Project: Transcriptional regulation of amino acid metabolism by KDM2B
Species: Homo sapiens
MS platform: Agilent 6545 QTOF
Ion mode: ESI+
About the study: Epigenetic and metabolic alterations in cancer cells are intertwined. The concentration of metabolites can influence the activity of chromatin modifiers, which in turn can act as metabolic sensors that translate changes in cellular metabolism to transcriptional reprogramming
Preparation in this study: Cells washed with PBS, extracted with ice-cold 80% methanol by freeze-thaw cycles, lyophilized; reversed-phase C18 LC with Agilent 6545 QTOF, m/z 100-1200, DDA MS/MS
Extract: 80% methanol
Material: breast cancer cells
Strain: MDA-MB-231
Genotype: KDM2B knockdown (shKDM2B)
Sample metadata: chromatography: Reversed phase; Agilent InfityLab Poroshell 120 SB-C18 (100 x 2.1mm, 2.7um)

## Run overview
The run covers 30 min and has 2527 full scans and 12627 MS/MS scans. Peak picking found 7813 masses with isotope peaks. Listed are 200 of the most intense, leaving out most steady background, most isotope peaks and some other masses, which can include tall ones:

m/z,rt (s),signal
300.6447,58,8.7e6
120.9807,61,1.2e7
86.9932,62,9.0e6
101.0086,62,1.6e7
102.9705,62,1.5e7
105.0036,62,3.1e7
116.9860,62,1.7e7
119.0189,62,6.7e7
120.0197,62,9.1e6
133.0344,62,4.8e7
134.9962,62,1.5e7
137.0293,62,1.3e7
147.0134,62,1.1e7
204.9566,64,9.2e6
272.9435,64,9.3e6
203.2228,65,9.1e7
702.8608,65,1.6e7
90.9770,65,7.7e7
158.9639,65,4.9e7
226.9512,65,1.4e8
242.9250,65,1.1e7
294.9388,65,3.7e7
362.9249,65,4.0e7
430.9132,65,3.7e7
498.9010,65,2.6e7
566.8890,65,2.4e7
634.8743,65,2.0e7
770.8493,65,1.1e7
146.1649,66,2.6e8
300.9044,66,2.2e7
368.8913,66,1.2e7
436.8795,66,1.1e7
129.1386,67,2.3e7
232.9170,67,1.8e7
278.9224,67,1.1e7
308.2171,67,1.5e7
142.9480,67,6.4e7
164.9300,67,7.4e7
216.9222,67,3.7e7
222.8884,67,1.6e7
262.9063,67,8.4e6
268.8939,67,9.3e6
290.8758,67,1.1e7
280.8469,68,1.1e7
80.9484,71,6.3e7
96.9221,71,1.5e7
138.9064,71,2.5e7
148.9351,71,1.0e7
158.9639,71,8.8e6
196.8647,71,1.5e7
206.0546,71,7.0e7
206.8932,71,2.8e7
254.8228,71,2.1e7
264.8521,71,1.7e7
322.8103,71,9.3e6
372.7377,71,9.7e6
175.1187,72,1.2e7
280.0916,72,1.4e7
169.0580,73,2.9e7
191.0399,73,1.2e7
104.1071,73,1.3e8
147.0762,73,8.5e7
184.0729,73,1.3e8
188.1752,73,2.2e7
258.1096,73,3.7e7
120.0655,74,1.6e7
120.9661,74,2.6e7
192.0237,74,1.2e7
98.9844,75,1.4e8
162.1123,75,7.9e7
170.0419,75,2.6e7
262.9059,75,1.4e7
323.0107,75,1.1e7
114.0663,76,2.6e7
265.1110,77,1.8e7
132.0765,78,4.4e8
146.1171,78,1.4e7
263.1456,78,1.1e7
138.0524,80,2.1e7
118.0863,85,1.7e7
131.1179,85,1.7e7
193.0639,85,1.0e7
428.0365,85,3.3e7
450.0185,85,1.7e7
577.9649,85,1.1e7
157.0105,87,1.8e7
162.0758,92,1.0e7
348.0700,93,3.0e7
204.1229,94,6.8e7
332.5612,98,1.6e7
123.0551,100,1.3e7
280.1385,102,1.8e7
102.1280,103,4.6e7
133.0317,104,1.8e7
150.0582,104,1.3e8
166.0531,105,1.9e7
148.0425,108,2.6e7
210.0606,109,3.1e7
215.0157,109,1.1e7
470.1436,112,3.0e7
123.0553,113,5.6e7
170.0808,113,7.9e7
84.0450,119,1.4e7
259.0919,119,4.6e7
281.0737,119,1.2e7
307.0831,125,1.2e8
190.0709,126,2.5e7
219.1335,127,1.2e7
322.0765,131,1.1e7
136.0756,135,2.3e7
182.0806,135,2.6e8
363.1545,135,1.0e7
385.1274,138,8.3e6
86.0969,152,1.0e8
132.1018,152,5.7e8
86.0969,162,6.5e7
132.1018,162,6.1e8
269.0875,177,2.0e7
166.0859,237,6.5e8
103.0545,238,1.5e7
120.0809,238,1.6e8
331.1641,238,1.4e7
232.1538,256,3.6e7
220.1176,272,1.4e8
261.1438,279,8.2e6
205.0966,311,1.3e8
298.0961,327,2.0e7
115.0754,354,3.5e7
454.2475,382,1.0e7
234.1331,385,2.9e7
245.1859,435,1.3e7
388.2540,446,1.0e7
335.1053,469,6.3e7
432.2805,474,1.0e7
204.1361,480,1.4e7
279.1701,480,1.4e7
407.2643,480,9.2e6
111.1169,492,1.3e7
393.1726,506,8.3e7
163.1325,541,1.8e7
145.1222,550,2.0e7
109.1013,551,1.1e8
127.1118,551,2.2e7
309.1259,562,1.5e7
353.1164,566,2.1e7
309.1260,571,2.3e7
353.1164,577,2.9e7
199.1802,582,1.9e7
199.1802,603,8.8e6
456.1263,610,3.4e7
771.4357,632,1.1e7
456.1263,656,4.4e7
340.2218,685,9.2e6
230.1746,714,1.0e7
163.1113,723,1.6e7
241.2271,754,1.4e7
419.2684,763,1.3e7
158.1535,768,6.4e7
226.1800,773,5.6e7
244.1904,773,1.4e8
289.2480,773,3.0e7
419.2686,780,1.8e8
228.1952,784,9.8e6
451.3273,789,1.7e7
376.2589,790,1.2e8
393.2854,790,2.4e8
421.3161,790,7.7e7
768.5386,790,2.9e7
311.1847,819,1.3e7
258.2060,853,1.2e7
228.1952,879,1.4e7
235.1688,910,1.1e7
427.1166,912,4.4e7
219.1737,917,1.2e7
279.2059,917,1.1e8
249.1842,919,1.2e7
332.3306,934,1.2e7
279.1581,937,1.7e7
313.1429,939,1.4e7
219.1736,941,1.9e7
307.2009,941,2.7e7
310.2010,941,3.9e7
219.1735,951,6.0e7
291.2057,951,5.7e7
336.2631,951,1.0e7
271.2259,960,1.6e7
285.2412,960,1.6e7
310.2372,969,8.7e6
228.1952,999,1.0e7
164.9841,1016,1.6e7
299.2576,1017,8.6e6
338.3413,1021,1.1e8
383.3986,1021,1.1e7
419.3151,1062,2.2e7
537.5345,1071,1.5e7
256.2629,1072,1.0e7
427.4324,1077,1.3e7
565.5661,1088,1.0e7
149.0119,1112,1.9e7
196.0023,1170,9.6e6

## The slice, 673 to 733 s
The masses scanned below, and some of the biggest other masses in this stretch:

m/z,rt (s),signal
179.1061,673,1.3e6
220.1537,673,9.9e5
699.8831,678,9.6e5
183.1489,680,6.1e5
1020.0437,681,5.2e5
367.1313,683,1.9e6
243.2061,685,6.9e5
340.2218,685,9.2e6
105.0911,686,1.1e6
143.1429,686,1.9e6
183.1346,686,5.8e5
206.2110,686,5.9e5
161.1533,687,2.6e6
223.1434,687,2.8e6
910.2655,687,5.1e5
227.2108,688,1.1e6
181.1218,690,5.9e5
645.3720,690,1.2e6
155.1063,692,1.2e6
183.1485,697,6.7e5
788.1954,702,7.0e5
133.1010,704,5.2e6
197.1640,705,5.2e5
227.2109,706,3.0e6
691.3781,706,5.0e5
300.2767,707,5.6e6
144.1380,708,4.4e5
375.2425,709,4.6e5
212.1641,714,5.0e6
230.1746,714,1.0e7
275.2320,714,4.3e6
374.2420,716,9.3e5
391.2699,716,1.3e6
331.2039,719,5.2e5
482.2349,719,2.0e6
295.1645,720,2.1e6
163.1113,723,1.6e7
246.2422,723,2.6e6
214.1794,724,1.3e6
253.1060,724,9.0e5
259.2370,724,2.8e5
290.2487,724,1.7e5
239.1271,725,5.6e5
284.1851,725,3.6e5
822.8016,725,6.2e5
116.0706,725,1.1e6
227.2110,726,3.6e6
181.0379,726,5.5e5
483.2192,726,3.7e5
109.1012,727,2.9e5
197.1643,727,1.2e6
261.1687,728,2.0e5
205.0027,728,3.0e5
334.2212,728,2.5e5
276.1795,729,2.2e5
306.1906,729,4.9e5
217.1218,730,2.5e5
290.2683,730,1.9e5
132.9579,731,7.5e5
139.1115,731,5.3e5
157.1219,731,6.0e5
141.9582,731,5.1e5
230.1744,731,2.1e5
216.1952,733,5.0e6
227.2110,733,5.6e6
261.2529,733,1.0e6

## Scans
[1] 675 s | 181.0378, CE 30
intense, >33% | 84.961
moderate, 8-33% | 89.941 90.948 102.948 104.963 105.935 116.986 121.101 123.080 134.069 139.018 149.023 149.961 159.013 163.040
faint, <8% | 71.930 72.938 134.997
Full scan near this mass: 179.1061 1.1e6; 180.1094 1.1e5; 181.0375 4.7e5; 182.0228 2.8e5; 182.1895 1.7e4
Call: Likely metal adduct ion.

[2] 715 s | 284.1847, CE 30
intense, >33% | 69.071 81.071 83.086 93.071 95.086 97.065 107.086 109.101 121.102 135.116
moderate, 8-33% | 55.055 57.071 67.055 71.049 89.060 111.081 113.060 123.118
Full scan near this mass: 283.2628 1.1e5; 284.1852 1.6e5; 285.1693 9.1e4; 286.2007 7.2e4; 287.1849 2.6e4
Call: Ion C15H26NO4+, likely [M+NH4]+ of C15H22O4; structure open.
Peaks: 55.055 C4H7+; 57.071 C4H9+; 67.055 C5H7+; 69.071 C5H9+; 71.049 C4H7O+; 81.071 C6H9+; 83.086 C6H11+; 93.071 C7H9+; 95.086 C7H11+; 97.065 C6H9O+; 107.086 C8H11+; 109.101 C8H13+; 111.081 C7H11O+; 113.060 C6H9O2+; 121.102 C9H13+; 123.118 C9H15+

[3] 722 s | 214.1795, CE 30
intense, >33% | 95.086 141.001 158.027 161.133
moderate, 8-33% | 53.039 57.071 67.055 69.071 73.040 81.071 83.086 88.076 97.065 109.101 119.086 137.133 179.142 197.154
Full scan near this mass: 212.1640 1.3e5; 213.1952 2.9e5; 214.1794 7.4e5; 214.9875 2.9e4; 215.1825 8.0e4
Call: Ion C12H24NO2+, likely [M+NH4]+ of C12H20O2; structure open.
Peaks: 53.039 C4H5+; 57.071 C4H9+; 67.055 C5H7+; 69.071 C5H9+; 81.071 C6H9+; 83.086 C6H11+; 95.086 C7H11+; 97.065 C6H9O+; 109.101 C8H13+; 119.086 C9H11+; 137.133 C10H17+ (C2H7NO2 lost); 161.133 C12H17+ (2 H2O + NH3 lost); 197.154 C12H21O2+ (NH3 lost)

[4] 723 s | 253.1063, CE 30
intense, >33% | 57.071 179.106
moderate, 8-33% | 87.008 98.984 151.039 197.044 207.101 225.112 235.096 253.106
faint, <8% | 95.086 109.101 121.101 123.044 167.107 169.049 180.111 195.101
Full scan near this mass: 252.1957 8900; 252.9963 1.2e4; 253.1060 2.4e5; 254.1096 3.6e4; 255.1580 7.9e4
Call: Tentative composition C13H17O5+. The call may need more than this one scan.

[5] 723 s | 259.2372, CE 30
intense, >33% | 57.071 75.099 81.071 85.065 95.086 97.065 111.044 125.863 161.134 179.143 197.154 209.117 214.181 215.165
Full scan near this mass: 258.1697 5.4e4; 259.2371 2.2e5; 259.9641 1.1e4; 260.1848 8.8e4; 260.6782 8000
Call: Tentative composition C14H31N2O2+. This scan alone may not settle the call.

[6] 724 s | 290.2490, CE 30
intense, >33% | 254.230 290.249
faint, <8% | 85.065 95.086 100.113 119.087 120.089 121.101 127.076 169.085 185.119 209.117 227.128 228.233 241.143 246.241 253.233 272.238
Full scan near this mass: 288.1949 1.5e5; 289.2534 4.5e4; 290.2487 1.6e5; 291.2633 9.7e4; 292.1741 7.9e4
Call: Losses from the precursor: 2 H2O to 254.230. Small ions: 121.101 C9H13+, 119.087 C9H11+, 100.113 C6H14N+, 95.086 C7H11+, 85.065 C5H9O+.

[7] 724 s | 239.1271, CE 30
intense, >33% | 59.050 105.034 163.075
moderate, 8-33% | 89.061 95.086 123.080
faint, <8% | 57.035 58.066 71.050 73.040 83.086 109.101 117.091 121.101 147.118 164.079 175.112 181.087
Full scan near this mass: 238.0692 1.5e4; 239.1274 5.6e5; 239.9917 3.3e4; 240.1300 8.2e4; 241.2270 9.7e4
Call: Ion C13H19O4+, likely [M+H]+ of C13H18O4; structure open. Class: Benzene and substituted derivatives.
Peaks: 57.035 C3H5O+; 59.050 C3H7O+; 83.086 C6H11+; 89.061 C4H9O2+; 95.086 C7H11+; 105.034 C7H5O+; 109.101 C8H13+; 117.091 C6H13O2+; 121.101 C9H13+; 123.080 C8H11O+; 163.075 C10H11O2+ (C3H8O2 lost)
Possible structures for C13H18O4 [M+H]+ (probability): 1-(2-hydroxypropoxy)propan-2-yl benzoate, CC(O)COCC(C)OC(=O)c1ccccc1, p=0.10; other, p=0.90

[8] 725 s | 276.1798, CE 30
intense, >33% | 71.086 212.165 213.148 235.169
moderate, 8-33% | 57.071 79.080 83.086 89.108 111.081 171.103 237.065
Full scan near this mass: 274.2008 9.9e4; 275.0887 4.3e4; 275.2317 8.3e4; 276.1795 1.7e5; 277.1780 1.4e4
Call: Ion formula C13H26NO5+; adduct and structure open.
Peaks: 57.071 C4H9+; 71.086 C5H11+; 83.086 C6H11+; 111.081 C7H11O+; 171.103 C9H15O3+; 212.165 C12H22NO2+ (CH2O2 + H2O lost); 213.148 C12H21O3+ (CH5NO2 lost)

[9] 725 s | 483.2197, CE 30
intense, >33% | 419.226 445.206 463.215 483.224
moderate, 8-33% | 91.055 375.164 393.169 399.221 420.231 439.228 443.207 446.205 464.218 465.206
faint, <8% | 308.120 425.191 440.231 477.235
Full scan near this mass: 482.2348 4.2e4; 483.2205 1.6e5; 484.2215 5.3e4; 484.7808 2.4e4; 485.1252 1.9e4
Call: Tentative composition C26H29F2N4O3+.
Peaks: 308.120 C18H15FN3O+; 399.221 C22H28FN4O2+ (C4HFO lost); 463.215 C26H28FN4O3+ (HF lost); 483.224 precursor
Possible structures for C26H28F2N4O3 [M+H]+ (probability): CC1CN(c2c(F)c(NCc3ccccc3)c3c(=O)c(C(=O)O)cn(C4CC4)c3c2F)CC(C)N1, p=0.16; other, p=0.84

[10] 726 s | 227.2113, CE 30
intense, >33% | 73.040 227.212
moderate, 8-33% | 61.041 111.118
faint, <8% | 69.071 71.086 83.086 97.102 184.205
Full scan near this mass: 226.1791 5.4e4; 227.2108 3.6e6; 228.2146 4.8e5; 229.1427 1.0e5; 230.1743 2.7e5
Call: Ion C13H27N2O+, likely [M+H]+ of C13H26N2O; structure open.
Peaks: 69.071 C5H9+; 73.040 C2H5N2O+; 97.102 C7H13+; 111.118 C8H15+; 227.212 precursor

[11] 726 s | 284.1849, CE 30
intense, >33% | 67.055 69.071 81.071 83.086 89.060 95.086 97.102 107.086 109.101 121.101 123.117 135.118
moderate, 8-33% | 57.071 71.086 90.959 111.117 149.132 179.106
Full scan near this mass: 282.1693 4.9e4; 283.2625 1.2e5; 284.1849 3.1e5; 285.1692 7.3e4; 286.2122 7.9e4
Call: Ion C15H26NO4+, likely [M+NH4]+ of C15H22O4; structure open.
Peaks: 57.071 C4H9+; 67.055 C5H7+; 69.071 C5H9+; 71.086 C5H11+; 81.071 C6H9+; 83.086 C6H11+; 95.086 C7H11+; 97.102 C7H13+; 107.086 C8H11+; 109.101 C8H13+; 111.117 C8H15+; 121.101 C9H13+; 123.117 C9H15+; 135.118 C10H15+

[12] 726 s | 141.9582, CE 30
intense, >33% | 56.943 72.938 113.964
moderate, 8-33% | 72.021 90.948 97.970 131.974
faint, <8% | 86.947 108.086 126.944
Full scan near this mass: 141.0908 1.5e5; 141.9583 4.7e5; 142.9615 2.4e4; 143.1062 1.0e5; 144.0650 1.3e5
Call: Likely inorganic or metal-containing ion.

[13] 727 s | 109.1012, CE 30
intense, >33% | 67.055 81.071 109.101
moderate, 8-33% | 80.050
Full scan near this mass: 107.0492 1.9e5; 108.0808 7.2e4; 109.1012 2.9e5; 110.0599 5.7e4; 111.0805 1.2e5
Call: Ion formula C8H13+; adduct and structure open.
Peaks: 67.055 C5H7+ (C3H6 lost); 81.071 C6H9+ (C2H4 lost); 109.101 precursor

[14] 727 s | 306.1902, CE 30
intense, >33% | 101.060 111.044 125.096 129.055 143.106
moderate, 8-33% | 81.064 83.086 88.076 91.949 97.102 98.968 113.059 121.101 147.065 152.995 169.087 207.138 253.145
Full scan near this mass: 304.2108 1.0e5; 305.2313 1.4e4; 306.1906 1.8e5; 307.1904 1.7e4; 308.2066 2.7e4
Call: Ion formula C14H28NO6+; adduct and structure open.
Peaks: 83.086 C6H11+; 97.102 C7H13+; 101.060 C5H9O2+; 111.044 C6H7O2+; 121.101 C9H13+; 125.096 C8H13O+; 129.055 C6H9O3+; 143.106 C8H15O2+; 147.065 C6H11O4+; 207.138 C13H19O2+; 253.145 C14H21O4+ (2 H2O + NH3 lost)

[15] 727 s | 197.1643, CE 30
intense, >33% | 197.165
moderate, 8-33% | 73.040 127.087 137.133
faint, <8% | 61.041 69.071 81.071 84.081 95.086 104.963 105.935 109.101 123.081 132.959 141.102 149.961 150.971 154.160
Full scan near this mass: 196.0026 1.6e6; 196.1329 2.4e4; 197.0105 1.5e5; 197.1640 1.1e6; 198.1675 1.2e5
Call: Ion C11H21N2O+, likely [M+H]+ of C11H20N2O; structure open.
Peaks: 69.071 C5H9+; 73.040 C2H5N2O+; 81.071 C6H9+; 84.081 C5H10N+; 95.086 C7H11+; 109.101 C8H13+ (C3H8N2O lost); 123.081 C8H11O+ (C3H10N2 lost); 127.087 C6H11N2O+ (C5H10 lost); 137.133 C10H17+ (CH4N2O lost); 141.102 C7H13N2O+ (C4H8 lost); 154.160 C10H20N+ (HNCO lost); 197.165 precursor
Possible structures for C11H20N2O [M+H]+ (probability): CC(C)=CCCC(C)=CCNC(N)=O (in silico), p=0.06; 7,7,9-trimethyl-1-oxa-3-azaspiro[4.5]dec-2-en-2-amine, CC1CC(C)(C)CC2(CN=C(N)O2)C1, p=0.05; other, p=0.89

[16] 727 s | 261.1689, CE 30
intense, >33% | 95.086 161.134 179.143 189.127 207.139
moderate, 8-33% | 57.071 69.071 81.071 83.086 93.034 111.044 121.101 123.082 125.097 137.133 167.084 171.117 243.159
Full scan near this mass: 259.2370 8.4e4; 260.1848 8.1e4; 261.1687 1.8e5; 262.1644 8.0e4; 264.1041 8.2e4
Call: Tentatively 3-hydroxytridecanedioic acid, O=C(O)CCCCCCCCCC(O)CC(=O)O or a related isomer (C13H24O5, [M+H]+).
Peaks: 57.071 C4H9+; 69.071 C5H9+; 81.071 C6H9+; 83.086 C6H11+; 93.034 C6H5O+; 95.086 C7H11+; 111.044 C6H7O2+; 121.101 C9H13+; 123.082 C8H11O+; 125.097 C8H13O+; 137.133 C10H17+; 161.134 C12H17+; 171.117 C13H15+; 207.139 C13H19O2+ (3 H2O lost); 243.159 C13H23O4+ (H2O lost)
Possible structures for C13H24O5 [M+H]+ (probability): 3-hydroxytridecanedioic acid, O=C(O)CCCCCCCCCC(O)CC(=O)O, p=0.38; 2-hydroxytridecanedioic acid, O=C(O)CCCCCCCCCCC(O)C(=O)O, p=0.04; other, p=0.58

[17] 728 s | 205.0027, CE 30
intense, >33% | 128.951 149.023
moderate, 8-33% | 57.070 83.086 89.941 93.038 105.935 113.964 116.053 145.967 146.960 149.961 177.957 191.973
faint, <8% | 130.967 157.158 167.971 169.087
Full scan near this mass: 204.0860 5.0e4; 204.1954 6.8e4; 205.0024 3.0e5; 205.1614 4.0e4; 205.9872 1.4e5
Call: Likely inorganic or metal-containing ion.

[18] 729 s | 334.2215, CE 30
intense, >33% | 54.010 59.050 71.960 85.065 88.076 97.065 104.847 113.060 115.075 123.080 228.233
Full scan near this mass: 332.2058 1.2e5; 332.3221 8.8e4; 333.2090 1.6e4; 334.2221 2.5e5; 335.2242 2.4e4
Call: Tentative composition C16H32NO6+.
Peaks: 59.050 C3H7O+; 85.065 C5H9O+; 88.076 C4H10NO+; 97.065 C6H9O+; 113.060 C6H9O2+; 115.075 C6H11O2+; 123.080 C8H11O+; 228.233 C14H30NO+

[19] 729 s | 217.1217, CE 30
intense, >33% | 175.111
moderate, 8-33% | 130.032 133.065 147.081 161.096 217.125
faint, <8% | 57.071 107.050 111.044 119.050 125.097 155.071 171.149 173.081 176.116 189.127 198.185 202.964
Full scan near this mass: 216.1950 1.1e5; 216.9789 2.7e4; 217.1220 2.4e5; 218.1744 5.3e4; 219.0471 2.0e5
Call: Ion formula C14H17O2+; adduct and structure open.

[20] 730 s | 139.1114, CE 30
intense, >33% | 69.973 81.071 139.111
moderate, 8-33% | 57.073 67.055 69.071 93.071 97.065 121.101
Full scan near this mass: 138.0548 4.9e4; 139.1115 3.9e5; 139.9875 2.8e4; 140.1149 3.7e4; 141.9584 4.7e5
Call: Ion formula C9H15O+; adduct and structure open.
Peaks: 67.055 C5H7+ (C4H8O lost); 69.071 C5H9+ (C4H6O lost); 81.071 C6H9+ (C3H6O lost); 93.071 C7H9+ (C2H6O lost); 97.065 C6H9O+ (C3H6 lost); 121.101 C9H13+ (H2O lost); 139.111 precursor
Possible structures for C9H14O [M+H]+ (probability): 5-Isopropylbicyclo[3.1.0]hexan-2-one, CC(C)C12CCC(=O)C1C2, p=0.12; other, p=0.88

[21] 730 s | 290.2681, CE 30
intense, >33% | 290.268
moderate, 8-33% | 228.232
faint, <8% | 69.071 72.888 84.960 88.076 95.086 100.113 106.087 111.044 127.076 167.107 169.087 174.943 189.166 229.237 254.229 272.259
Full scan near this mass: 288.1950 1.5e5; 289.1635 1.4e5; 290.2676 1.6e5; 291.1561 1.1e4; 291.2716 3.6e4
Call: Ion C16H36NO3+, likely [M+H]+ of C16H35NO3; structure open.
Peaks: 69.071 C5H9+; 88.076 C4H10NO+; 95.086 C7H11+; 100.113 C6H14N+; 106.087 C4H12NO2+; 127.076 C7H11O2+; 228.232 C14H30NO+ (C2H6O2 lost); 272.259 C16H34NO2+ (H2O lost); 290.268 precursor

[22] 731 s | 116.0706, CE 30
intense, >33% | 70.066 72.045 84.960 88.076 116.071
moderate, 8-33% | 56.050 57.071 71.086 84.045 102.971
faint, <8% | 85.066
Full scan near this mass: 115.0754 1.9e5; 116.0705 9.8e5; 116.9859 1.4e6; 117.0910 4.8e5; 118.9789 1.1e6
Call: Ion formula C5H10NO2+; adduct and structure open. May be an in-source fragment.
Peaks: 56.050 C3H6N+ (C2H4O2 lost); 57.071 C4H9+ (CHNO2 lost); 70.066 C4H8N+ (CH2O2 lost); 72.045 C3H6NO+ (C2H4O lost); 84.045 C4H6NO+ (CH4O lost); 88.076 C4H10NO+ (CO lost); 116.071 precursor

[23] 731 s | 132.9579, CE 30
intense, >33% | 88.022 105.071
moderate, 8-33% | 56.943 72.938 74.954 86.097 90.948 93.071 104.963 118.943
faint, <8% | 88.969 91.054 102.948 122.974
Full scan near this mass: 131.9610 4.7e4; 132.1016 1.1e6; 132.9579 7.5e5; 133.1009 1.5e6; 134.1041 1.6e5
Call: Likely inorganic or metal-containing ion. This scan alone may not settle the call. The spectrum may be mixed.

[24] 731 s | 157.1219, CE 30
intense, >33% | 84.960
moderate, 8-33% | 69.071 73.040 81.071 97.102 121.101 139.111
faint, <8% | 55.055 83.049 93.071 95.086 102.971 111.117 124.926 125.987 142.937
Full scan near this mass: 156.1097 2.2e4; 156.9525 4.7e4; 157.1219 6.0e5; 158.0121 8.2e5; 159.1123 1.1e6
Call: Ion formula C9H17O2+; adduct and structure open. Much of the strong signal is not assigned to this ion.

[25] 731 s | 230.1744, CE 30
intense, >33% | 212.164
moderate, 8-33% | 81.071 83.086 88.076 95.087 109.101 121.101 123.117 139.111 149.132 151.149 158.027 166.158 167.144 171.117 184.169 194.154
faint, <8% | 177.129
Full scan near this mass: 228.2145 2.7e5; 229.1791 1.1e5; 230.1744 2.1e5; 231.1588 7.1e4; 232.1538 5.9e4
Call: Ion formula C12H24NO3+; adduct and structure open.
Peaks: 81.071 C6H9+; 83.086 C6H11+; 95.087 C7H11+; 109.101 C8H13+; 121.101 C9H13+; 123.117 C9H15+; 139.111 C9H15O+ (C3H9NO2 lost); 151.149 C11H19+ (CH5NO3 lost); 167.144 C11H19O+ (CH5NO2 lost); 177.129 C12H17O+ (2 H2O + NH3 lost); 184.169 C11H22NO+ (CH2O2 lost); 194.154 C12H20NO+ (2 H2O lost); 212.164 C12H22NO2+ (H2O lost)

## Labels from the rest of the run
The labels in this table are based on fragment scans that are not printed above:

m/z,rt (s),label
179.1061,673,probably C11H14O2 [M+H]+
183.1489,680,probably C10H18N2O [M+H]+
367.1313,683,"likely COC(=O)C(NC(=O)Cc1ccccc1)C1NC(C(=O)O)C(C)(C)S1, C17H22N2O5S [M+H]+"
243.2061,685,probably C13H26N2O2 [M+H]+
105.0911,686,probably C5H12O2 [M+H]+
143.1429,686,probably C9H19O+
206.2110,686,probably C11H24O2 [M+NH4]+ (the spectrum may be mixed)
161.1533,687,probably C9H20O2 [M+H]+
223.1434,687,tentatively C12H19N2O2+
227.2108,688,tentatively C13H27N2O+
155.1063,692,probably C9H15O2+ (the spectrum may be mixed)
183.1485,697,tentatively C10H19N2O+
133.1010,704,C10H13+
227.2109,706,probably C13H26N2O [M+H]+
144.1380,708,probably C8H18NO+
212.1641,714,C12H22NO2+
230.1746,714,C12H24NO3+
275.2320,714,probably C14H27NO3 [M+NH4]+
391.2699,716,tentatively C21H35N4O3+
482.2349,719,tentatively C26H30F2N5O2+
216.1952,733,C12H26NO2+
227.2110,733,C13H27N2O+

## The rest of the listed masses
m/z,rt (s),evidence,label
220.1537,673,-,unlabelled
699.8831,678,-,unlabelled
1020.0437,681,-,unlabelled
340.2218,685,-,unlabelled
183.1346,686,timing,probably [M+Na]+ of the molecule that gives 161.1533 (C9H20O2)
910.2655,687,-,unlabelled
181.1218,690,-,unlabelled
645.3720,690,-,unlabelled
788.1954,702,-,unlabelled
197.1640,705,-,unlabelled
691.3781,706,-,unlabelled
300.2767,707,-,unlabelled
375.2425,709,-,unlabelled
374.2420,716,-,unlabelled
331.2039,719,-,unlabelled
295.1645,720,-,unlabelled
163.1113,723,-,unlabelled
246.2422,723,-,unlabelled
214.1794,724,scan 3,probably C12H20O2 [M+NH4]+
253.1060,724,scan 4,tentatively C13H17O5+
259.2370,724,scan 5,tentatively C14H31N2O2+
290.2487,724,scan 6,unlabelled
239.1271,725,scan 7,probably C13H18O4 [M+H]+
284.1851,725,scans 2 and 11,probably C15H22O4 [M+NH4]+
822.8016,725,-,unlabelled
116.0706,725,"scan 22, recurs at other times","C5H10NO2+ (perhaps background, or a peak's tail)"
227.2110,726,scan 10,probably C13H26N2O [M+H]+
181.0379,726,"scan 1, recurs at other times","probably a metal adduct ion (perhaps background, or a peak's tail)"
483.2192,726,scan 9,tentatively C26H29F2N4O3+
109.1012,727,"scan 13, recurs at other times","C8H13+ (perhaps background, or a peak's tail)"
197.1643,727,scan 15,probably C11H20N2O [M+H]+
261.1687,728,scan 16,"tentatively 3-hydroxytridecanedioic acid or an isomer, C13H24O5 [M+H]+"
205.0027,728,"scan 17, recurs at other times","probably an inorganic or metal-containing ion (perhaps background, or a peak's tail)"
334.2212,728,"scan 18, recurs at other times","tentatively C16H32NO6+ (perhaps background, or a peak's tail)"
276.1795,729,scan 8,C13H26NO5+
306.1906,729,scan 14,C14H28NO6+
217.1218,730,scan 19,probably C14H17O2+
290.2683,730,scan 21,probably C16H35NO3 [M+H]+
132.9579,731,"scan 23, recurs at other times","probably an inorganic or metal-containing ion (perhaps background, or a peak's tail)"
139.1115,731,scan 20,C9H15O+
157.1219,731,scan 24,probably C9H17O2+ (the spectrum may be mixed)
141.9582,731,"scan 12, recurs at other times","probably an inorganic or metal-containing ion (perhaps background, or a peak's tail)"
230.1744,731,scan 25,C12H24NO3+
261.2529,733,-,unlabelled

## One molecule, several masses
- At 687 s, 2 masses probably come from one molecule, C9H20O2: 161.1533 [M+H]+ and 183.1346 [M+Na]+.